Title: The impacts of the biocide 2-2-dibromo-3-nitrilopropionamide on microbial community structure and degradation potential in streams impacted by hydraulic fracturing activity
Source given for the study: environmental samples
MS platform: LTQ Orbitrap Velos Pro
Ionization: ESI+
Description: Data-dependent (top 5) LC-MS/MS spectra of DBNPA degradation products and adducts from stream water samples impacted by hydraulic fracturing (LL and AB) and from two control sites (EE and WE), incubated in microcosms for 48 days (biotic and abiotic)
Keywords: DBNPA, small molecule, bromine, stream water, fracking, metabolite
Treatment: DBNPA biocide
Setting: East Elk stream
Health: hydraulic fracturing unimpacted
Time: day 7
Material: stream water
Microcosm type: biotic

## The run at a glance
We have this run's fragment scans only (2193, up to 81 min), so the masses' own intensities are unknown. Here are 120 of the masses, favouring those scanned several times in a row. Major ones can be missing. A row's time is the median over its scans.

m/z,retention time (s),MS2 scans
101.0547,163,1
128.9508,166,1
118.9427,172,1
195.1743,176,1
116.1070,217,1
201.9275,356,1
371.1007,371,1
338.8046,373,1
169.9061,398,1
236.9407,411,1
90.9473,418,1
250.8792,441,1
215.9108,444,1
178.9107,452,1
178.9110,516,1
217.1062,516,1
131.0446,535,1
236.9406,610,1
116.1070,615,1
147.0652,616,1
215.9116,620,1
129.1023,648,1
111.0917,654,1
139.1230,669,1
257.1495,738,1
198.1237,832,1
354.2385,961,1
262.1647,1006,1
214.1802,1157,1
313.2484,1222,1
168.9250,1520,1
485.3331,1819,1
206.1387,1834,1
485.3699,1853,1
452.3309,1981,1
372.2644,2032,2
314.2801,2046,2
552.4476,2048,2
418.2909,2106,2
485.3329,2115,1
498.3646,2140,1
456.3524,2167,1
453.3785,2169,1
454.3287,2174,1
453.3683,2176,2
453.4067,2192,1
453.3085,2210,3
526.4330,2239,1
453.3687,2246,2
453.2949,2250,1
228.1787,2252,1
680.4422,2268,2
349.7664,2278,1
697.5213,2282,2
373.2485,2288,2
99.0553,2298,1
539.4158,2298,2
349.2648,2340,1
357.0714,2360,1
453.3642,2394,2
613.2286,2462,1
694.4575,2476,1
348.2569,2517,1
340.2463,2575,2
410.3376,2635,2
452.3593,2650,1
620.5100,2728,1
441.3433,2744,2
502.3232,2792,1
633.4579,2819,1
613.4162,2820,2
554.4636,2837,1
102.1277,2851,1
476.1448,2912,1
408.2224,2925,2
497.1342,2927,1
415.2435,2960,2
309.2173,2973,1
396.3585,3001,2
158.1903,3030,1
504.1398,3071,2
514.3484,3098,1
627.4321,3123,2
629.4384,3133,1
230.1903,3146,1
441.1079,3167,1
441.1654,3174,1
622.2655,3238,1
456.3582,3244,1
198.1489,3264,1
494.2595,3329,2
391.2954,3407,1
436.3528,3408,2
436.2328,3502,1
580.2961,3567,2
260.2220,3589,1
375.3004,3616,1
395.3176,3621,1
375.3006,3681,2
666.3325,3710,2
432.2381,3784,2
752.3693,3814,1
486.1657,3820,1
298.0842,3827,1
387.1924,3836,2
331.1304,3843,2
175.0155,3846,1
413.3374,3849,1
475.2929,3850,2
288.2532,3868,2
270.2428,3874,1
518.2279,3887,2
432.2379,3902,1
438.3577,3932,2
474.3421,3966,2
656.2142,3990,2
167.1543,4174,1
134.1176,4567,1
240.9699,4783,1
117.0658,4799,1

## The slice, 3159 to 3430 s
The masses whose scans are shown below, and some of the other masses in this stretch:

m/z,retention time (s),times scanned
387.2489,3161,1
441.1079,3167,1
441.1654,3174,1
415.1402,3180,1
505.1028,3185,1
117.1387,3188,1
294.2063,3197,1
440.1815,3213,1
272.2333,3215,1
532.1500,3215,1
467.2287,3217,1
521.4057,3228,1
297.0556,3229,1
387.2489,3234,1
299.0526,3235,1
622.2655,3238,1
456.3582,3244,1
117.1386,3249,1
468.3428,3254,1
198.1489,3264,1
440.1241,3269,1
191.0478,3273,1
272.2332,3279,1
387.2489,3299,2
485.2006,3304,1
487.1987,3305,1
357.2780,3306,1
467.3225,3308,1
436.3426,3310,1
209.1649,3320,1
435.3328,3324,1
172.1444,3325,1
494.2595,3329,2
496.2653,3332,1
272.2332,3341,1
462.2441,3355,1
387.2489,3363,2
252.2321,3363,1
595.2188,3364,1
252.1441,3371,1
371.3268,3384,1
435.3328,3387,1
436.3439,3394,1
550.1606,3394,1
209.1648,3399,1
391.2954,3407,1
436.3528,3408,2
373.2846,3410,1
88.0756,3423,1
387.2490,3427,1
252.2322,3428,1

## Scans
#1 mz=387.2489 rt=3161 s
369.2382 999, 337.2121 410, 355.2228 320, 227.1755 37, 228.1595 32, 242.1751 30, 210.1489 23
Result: Likely formula C19H34N2O6 ([M+H]+, ion C19H35N2O6+). Confidence 0.99.
Chance of each structure for C19H34N2O6 [M+H]+:
14% COC(=O)CCCCC(=O)NCCCCCCNC(=O)CCCCC(=O)O (in silico)
86% something else
Fragment ions:
369.2382 C19H33N2O5+ (loss of H2O)
355.2228 C18H31N2O5+ (loss of CH4O)
337.2121 C18H29N2O4+

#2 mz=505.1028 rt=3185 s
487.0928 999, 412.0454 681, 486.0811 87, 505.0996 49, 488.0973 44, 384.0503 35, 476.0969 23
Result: Tentative composition C29H17N2O7+. Confidence 0.62.
Fragment ions:
505.0996 C29H17N2O7+ (precursor)
487.0928 C29H15N2O6+ (loss of H2O)

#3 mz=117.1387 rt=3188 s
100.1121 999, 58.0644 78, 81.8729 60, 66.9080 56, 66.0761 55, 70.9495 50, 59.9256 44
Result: Likely formula C6H16N2 ([M+H]+, ion C6H17N2+). Confidence 0.99.
Chance of each structure for C6H16N2 [M+H]+:
26% 1,6-Hexanediamine, NCCCCCCN
4% 2-propan-2-ylpropane-1,3-diamine, CC(C)C(CN)CN
70% something else
Fragment ions:
100.1121 C6H14N+ (loss of NH3)
58.0644 C3H8N+ (loss of C3H9N)

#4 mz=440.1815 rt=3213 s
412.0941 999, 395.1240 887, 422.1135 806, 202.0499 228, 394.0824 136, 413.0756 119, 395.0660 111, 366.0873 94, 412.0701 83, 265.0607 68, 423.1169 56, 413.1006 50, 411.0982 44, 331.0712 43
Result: Likely formula C23H25N3O6 ([M+H]+, ion C23H26N3O6+). Much of the strong signal is not assigned to this ion.

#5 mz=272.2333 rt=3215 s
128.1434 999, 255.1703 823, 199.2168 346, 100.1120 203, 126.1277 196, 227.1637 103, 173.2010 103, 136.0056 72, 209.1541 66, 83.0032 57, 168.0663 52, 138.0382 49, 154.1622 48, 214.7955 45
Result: Low-mass fragments fit 173.2010 C10H25N2+, 128.1434 C8H18N+, 126.1277 C8H16N+, 100.1120 C6H14N+. No formula scored well. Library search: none.

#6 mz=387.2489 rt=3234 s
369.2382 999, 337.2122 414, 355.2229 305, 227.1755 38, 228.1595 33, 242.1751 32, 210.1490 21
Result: Likely formula C19H34N2O6 ([M+H]+, ion C19H35N2O6+). Confidence 0.99.
Chance of each structure for C19H34N2O6 [M+H]+:
14% COC(=O)CCCCC(=O)NCCCCCCNC(=O)CCCCC(=O)O (in silico)
86% something else
Fragment ions:
369.2382 C19H33N2O5+ (loss of H2O)
355.2229 C18H31N2O5+ (loss of CH4O)
337.2122 C18H29N2O4+

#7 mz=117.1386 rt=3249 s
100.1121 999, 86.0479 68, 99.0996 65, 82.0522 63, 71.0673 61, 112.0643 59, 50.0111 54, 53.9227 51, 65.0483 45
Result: Likely formula C6H16N2 ([M+H]+, ion C6H17N2+). Confidence 0.99. Likely class: Organonitrogen compounds.
Chance of each structure for C6H16N2 [M+H]+:
47% 1,6-Hexanediamine, NCCCCCCN
7% N',N'-diethylethane-1,2-diamine, CCN(CC)CCN
5% 2-ethylbutane-1,3-diamine, CCC(CN)C(C)N
41% something else
Fragment ions:
100.1121 C6H14N+ (loss of NH3)

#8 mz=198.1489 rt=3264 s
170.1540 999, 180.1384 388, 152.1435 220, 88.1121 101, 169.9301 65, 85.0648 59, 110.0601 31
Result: Composition C11H20NO2+; not identified further. Confidence 0.99.
Fragment ions:
180.1384 C11H18NO+ (loss of H2O)
170.1540 C10H20NO+ (loss of CO)
152.1435 C10H18N+ (loss of CH2O2)
88.1121 C5H14N+
85.0648 C5H9O+

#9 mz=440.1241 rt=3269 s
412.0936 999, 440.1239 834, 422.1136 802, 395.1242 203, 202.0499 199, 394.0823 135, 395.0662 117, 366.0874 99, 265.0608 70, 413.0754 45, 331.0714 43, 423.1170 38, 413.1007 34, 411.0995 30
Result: Likely formula C25H17N3O5 ([M+H]+, ion C25H18N3O5+). Confidence 0.92.
Fragment ions:
440.1239 C25H18N3O5+ (precursor)
422.1136 C25H16N3O4+ (loss of H2O)
412.0936 C23H14N3O5+ (loss of C2H4)
395.1242 C24H17N3O3+•
394.0823 C23H12N3O4+ (loss of C2H6O)
366.0874 C22H12N3O3+ (loss of C3H6O2)
331.0714 C19H11N2O4+
265.0608 C15H9N2O3+
202.0499 C11H8NO3+

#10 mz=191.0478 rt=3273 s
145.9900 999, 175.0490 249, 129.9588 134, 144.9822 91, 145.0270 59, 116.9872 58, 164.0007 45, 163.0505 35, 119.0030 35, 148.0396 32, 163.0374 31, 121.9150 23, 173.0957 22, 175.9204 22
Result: Precursor loses C2H7N to 145.9900. Formula candidates: C6H11N2O3S+ 0.15. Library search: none.

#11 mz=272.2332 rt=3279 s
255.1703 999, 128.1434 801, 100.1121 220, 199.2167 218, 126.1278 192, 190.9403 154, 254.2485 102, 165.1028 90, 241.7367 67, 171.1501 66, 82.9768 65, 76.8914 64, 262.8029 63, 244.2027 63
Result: Low-mass fragments fit 171.1501 C9H19N2O+, 128.1434 C8H18N+, 126.1278 C8H16N+, 100.1121 C6H14N+. No formula scored well. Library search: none.

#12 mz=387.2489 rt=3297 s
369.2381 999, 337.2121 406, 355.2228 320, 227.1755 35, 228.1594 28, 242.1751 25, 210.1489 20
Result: Likely formula C19H34N2O6 ([M+H]+, ion C19H35N2O6+). Confidence 0.99.
Chance of each structure for C19H34N2O6 [M+H]+:
14% COC(=O)CCCCC(=O)NCCCCCCNC(=O)CCCCC(=O)O (in silico)
86% something else
Fragment ions:
369.2381 C19H33N2O5+ (loss of H2O)
355.2228 C18H31N2O5+ (loss of CH4O)
337.2121 C18H29N2O4+

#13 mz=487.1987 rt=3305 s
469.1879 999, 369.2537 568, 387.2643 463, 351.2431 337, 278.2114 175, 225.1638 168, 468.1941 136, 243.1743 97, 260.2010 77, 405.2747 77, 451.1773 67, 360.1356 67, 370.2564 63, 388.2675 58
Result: Tentative composition C26H32ClN2O5+. Confidence 0.56.
Fragment ions:
469.1879 C26H30ClN2O4+ (loss of H2O)
451.1773 C26H28ClN2O3+ (loss of 2 H2O)
360.1356 C20H23ClNO3+
351.2431 C23H31N2O+
278.2114 C17H28NO2+
260.2010 C17H26NO+
243.1743 C17H23O+
225.1638 C17H21+

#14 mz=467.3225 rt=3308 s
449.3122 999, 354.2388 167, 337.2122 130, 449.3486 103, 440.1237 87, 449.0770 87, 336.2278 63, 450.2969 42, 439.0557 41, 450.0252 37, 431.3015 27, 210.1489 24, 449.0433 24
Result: Composition C24H43N4O5+; not identified further. Confidence 0.99.
Fragment ions:
450.2969 C24H40N3O5+ (loss of NH3)
449.3122 C24H41N4O4+ (loss of H2O)
354.2388 C18H32N3O4+
337.2122 C18H29N2O4+
336.2278 C18H30N3O3+

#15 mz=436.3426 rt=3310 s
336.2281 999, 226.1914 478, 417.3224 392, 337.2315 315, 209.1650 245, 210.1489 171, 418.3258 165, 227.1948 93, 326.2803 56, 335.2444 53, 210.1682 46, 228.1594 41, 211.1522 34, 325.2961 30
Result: Formula candidates: C26H46NO4+ 0.58. If right, neutral C26H45NO4, [M+H]+. Assuming C26H46NO4+: fragments: 228.1594 C12H22NO3+, 210.1489 C12H20NO2+. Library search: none.

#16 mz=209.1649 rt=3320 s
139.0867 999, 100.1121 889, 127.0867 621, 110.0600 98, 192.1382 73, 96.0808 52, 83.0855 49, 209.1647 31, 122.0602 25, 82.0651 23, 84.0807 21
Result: Composition C12H21N2O+; not identified further. Confidence 1.00.
Fragment ions:
209.1647 C12H21N2O+ (precursor)
192.1382 C12H18NO+ (loss of NH3)
139.0867 C7H11N2O+ (loss of C5H10)
127.0867 C6H11N2O+ (loss of C6H10)
110.0600 C6H8NO+ (loss of C6H13N)
100.1121 C6H14N+
96.0808 C6H10N+
83.0855 C6H11+

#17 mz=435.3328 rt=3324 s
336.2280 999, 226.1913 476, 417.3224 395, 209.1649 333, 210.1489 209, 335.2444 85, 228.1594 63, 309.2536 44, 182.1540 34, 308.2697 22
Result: Composition C24H43N4O3+; not identified further. Another ion of the same compound would help confirm this. Confidence 0.96.
Fragment ions:
417.3224 C24H41N4O2+ (loss of H2O)
336.2280 C18H30N3O3+ (loss of C6H13N)
335.2444 C18H31N4O2+
309.2536 C18H33N2O2+
228.1594 C12H22NO3+
226.1913 C12H24N3O+
210.1489 C12H20NO2+
209.1649 C12H21N2O+

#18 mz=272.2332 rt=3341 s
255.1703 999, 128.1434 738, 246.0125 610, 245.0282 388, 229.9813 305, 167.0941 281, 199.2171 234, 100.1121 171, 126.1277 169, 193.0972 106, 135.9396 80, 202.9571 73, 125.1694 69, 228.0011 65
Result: Low-mass fragments fit 128.1434 C8H18N+, 126.1277 C8H16N+, 100.1121 C6H14N+. No formula scored well. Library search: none.

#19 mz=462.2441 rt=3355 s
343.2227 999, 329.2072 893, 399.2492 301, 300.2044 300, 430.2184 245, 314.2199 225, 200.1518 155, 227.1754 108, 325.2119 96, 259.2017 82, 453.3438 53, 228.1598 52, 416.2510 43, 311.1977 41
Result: Precursor loses CH4O to 430.2184. Formula candidates: C20H36N3O9+ 0.08. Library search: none.

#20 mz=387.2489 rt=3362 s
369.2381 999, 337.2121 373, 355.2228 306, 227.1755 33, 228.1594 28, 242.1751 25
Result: Likely formula C19H34N2O6 ([M+H]+, ion C19H35N2O6+). Confidence 0.99.
Chance of each structure for C19H34N2O6 [M+H]+:
14% COC(=O)CCCCC(=O)NCCCCCCNC(=O)CCCCC(=O)O (in silico)
86% something else
Fragment ions:
369.2381 C19H33N2O5+ (loss of H2O)
355.2228 C18H31N2O5+ (loss of CH4O)
337.2121 C18H29N2O4+

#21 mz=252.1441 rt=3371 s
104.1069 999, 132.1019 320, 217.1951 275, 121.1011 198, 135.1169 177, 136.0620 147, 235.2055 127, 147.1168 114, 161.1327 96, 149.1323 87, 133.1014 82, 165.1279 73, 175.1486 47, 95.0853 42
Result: Low-mass fragments fit 165.1279 C11H17O+, 104.1069 C5H14NO+. Formula candidates: C10H22NO6+ 0.24. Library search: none.

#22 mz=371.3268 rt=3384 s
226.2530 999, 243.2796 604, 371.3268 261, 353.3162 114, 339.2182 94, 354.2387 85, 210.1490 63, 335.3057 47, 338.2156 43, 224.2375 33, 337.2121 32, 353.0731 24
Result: Composition C21H43N2O3+; not identified further. Confidence 0.99.
Fragment ions:
371.3268 C21H43N2O3+ (precursor)
353.3162 C21H41N2O2+ (loss of H2O)
335.3057 C21H39N2O+ (loss of 2 H2O)
243.2796 C15H35N2+
226.2530 C15H32N+

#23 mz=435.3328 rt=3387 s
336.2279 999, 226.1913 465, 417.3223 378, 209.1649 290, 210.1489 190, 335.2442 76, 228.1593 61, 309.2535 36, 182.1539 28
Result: Composition C24H43N4O3+; not identified further. Another ion of the same compound would help confirm this. Confidence 0.96.
Fragment ions:
417.3223 C24H41N4O2+ (loss of H2O)
336.2279 C18H30N3O3+ (loss of C6H13N)
335.2442 C18H31N4O2+
228.1593 C12H22NO3+
226.1913 C12H24N3O+
210.1489 C12H20NO2+
209.1649 C12H21N2O+

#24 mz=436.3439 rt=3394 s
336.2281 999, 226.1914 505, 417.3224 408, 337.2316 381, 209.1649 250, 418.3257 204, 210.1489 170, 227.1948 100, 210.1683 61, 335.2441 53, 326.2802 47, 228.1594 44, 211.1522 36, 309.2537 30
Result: Formula candidates: C26H46NO4+ 0.12. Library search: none.

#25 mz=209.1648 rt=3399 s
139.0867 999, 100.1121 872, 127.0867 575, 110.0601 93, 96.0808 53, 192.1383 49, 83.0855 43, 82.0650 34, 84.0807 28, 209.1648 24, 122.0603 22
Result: Likely formula C12H20N2O ([M+H]+, ion C12H21N2O+). Confidence 0.92.
Fragment ions:
209.1648 C12H21N2O+ (precursor)
192.1383 C12H18NO+ (loss of NH3)
139.0867 C7H11N2O+ (loss of C5H10)
127.0867 C6H11N2O+ (loss of C6H10)
110.0601 C6H8NO+ (loss of C6H13N)
100.1121 C6H14N+
96.0808 C6H10N+
83.0855 C6H11+

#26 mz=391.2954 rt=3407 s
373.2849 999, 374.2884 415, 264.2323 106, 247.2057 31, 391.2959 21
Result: Tentative composition C23H39N2O3+. Confidence 0.88.
Fragment ions:
391.2959 C23H39N2O3+ (precursor)
373.2849 C23H37N2O2+ (loss of H2O)
264.2323 C17H30NO+

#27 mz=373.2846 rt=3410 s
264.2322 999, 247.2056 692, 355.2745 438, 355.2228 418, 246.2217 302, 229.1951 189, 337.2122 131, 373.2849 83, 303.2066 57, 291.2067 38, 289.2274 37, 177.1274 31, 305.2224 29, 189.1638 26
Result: Composition C23H37N2O2+; not identified further. Confidence 0.92.
Fragment ions:
373.2849 C23H37N2O2+ (precursor)
355.2745 C23H35N2O+ (loss of H2O)
303.2066 C18H27N2O2+ (loss of C5H10)
264.2322 C17H30NO+
247.2056 C17H27O+
246.2217 C17H28N+
229.1951 C17H25+

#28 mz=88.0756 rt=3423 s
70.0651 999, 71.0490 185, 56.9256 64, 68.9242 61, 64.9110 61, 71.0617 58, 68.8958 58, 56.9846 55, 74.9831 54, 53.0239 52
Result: Precursor loses NH3 to 71.0490, H2O to 70.0651. Formula candidates: C4H10NO+ 0.86. If right, neutral C4H9NO, [M+H]+. Assuming C4H10NO+: assigned ions: 71.0490 C4H7O+, 70.0651 C4H8N+. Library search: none.

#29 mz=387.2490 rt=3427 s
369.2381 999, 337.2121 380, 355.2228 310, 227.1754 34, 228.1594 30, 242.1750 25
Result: Likely formula C19H34N2O6 ([M+H]+, ion C19H35N2O6+). Confidence 0.99.
Chance of each structure for C19H34N2O6 [M+H]+:
14% COC(=O)CCCCC(=O)NCCCCCCNC(=O)CCCCC(=O)O (in silico)
86% something else
Fragment ions:
369.2381 C19H33N2O5+ (loss of H2O)
355.2228 C18H31N2O5+ (loss of CH4O)
337.2121 C18H29N2O4+

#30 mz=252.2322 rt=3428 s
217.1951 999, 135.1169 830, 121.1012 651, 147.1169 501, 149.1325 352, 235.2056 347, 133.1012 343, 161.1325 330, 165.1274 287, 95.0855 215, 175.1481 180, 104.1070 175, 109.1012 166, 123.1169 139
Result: Composition C16H30NO+; not identified further. Confidence 0.99.
Fragment ions:
235.2056 C16H27O+ (loss of NH3)
217.1951 C16H25+ (loss of H2O + NH3)
175.1481 C13H19+
165.1274 C11H17O+ (loss of C5H13N)
149.1325 C11H17+
135.1169 C10H15+
133.1012 C10H13+
123.1169 C9H15+
121.1012 C9H13+
109.1012 C8H13+
104.1070 C5H14NO+
95.0855 C7H11+

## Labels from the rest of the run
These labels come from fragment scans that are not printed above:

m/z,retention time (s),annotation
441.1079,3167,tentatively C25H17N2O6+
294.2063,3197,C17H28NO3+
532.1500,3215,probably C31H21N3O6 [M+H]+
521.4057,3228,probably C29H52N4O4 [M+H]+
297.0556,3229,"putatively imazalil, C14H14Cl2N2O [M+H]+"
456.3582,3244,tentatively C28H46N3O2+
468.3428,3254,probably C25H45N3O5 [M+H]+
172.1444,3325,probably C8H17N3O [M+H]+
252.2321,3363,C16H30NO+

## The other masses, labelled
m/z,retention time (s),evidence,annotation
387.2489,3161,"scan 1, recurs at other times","probably C19H34N2O6 [M+H]+ (perhaps background, or a peak's tail)"
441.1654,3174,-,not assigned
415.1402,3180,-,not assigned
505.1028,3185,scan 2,tentatively C29H17N2O7+
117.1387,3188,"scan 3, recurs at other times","probably C6H16N2 [M+H]+ (perhaps background, or a peak's tail)"
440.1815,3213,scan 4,probably C23H25N3O6 [M+H]+ (the spectrum may be mixed)
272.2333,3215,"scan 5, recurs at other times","not assigned (perhaps background, or a peak's tail)"
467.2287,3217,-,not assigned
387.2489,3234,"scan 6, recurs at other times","probably C19H34N2O6 [M+H]+ (perhaps background, or a peak's tail)"
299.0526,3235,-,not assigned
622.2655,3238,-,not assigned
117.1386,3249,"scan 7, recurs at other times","probably C6H16N2 [M+H]+ (perhaps background, or a peak's tail)"
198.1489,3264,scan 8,C11H20NO2+
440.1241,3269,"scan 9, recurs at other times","probably C25H17N3O5 [M+H]+ (perhaps background, or a peak's tail)"
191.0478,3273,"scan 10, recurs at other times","not assigned (perhaps background, or a peak's tail)"
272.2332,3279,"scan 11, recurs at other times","not assigned (perhaps background, or a peak's tail)"
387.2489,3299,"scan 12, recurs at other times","probably C19H34N2O6 [M+H]+ (perhaps background, or a peak's tail)"
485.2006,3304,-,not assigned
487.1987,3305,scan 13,tentatively C26H32ClN2O5+
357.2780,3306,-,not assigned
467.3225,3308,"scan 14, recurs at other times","C24H43N4O5+ (perhaps background, or a peak's tail)"
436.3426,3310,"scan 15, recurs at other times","not assigned (perhaps background, or a peak's tail)"
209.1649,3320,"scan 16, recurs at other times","C12H21N2O+ (perhaps background, or a peak's tail)"
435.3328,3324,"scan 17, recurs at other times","probably C24H43N4O3+ (perhaps background, or a peak's tail)"
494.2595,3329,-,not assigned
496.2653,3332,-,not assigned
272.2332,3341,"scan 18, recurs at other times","not assigned (perhaps background, or a peak's tail)"
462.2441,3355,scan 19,not assigned
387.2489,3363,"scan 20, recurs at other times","probably C19H34N2O6 [M+H]+ (perhaps background, or a peak's tail)"
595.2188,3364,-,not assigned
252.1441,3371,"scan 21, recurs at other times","not assigned (perhaps background, or a peak's tail)"
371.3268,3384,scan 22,C21H43N2O3+
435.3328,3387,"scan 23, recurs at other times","probably C24H43N4O3+ (perhaps background, or a peak's tail)"
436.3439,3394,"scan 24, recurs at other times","not assigned (perhaps background, or a peak's tail)"
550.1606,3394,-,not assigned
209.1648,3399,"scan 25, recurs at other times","probably C12H20N2O [M+H]+ (perhaps background, or a peak's tail)"
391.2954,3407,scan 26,tentatively C23H39N2O3+
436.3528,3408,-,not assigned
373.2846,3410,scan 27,C23H37N2O2+
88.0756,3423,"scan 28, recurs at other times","not assigned (perhaps background, or a peak's tail)"
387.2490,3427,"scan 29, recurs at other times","probably C19H34N2O6 [M+H]+ (perhaps background, or a peak's tail)"
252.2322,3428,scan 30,C16H30NO+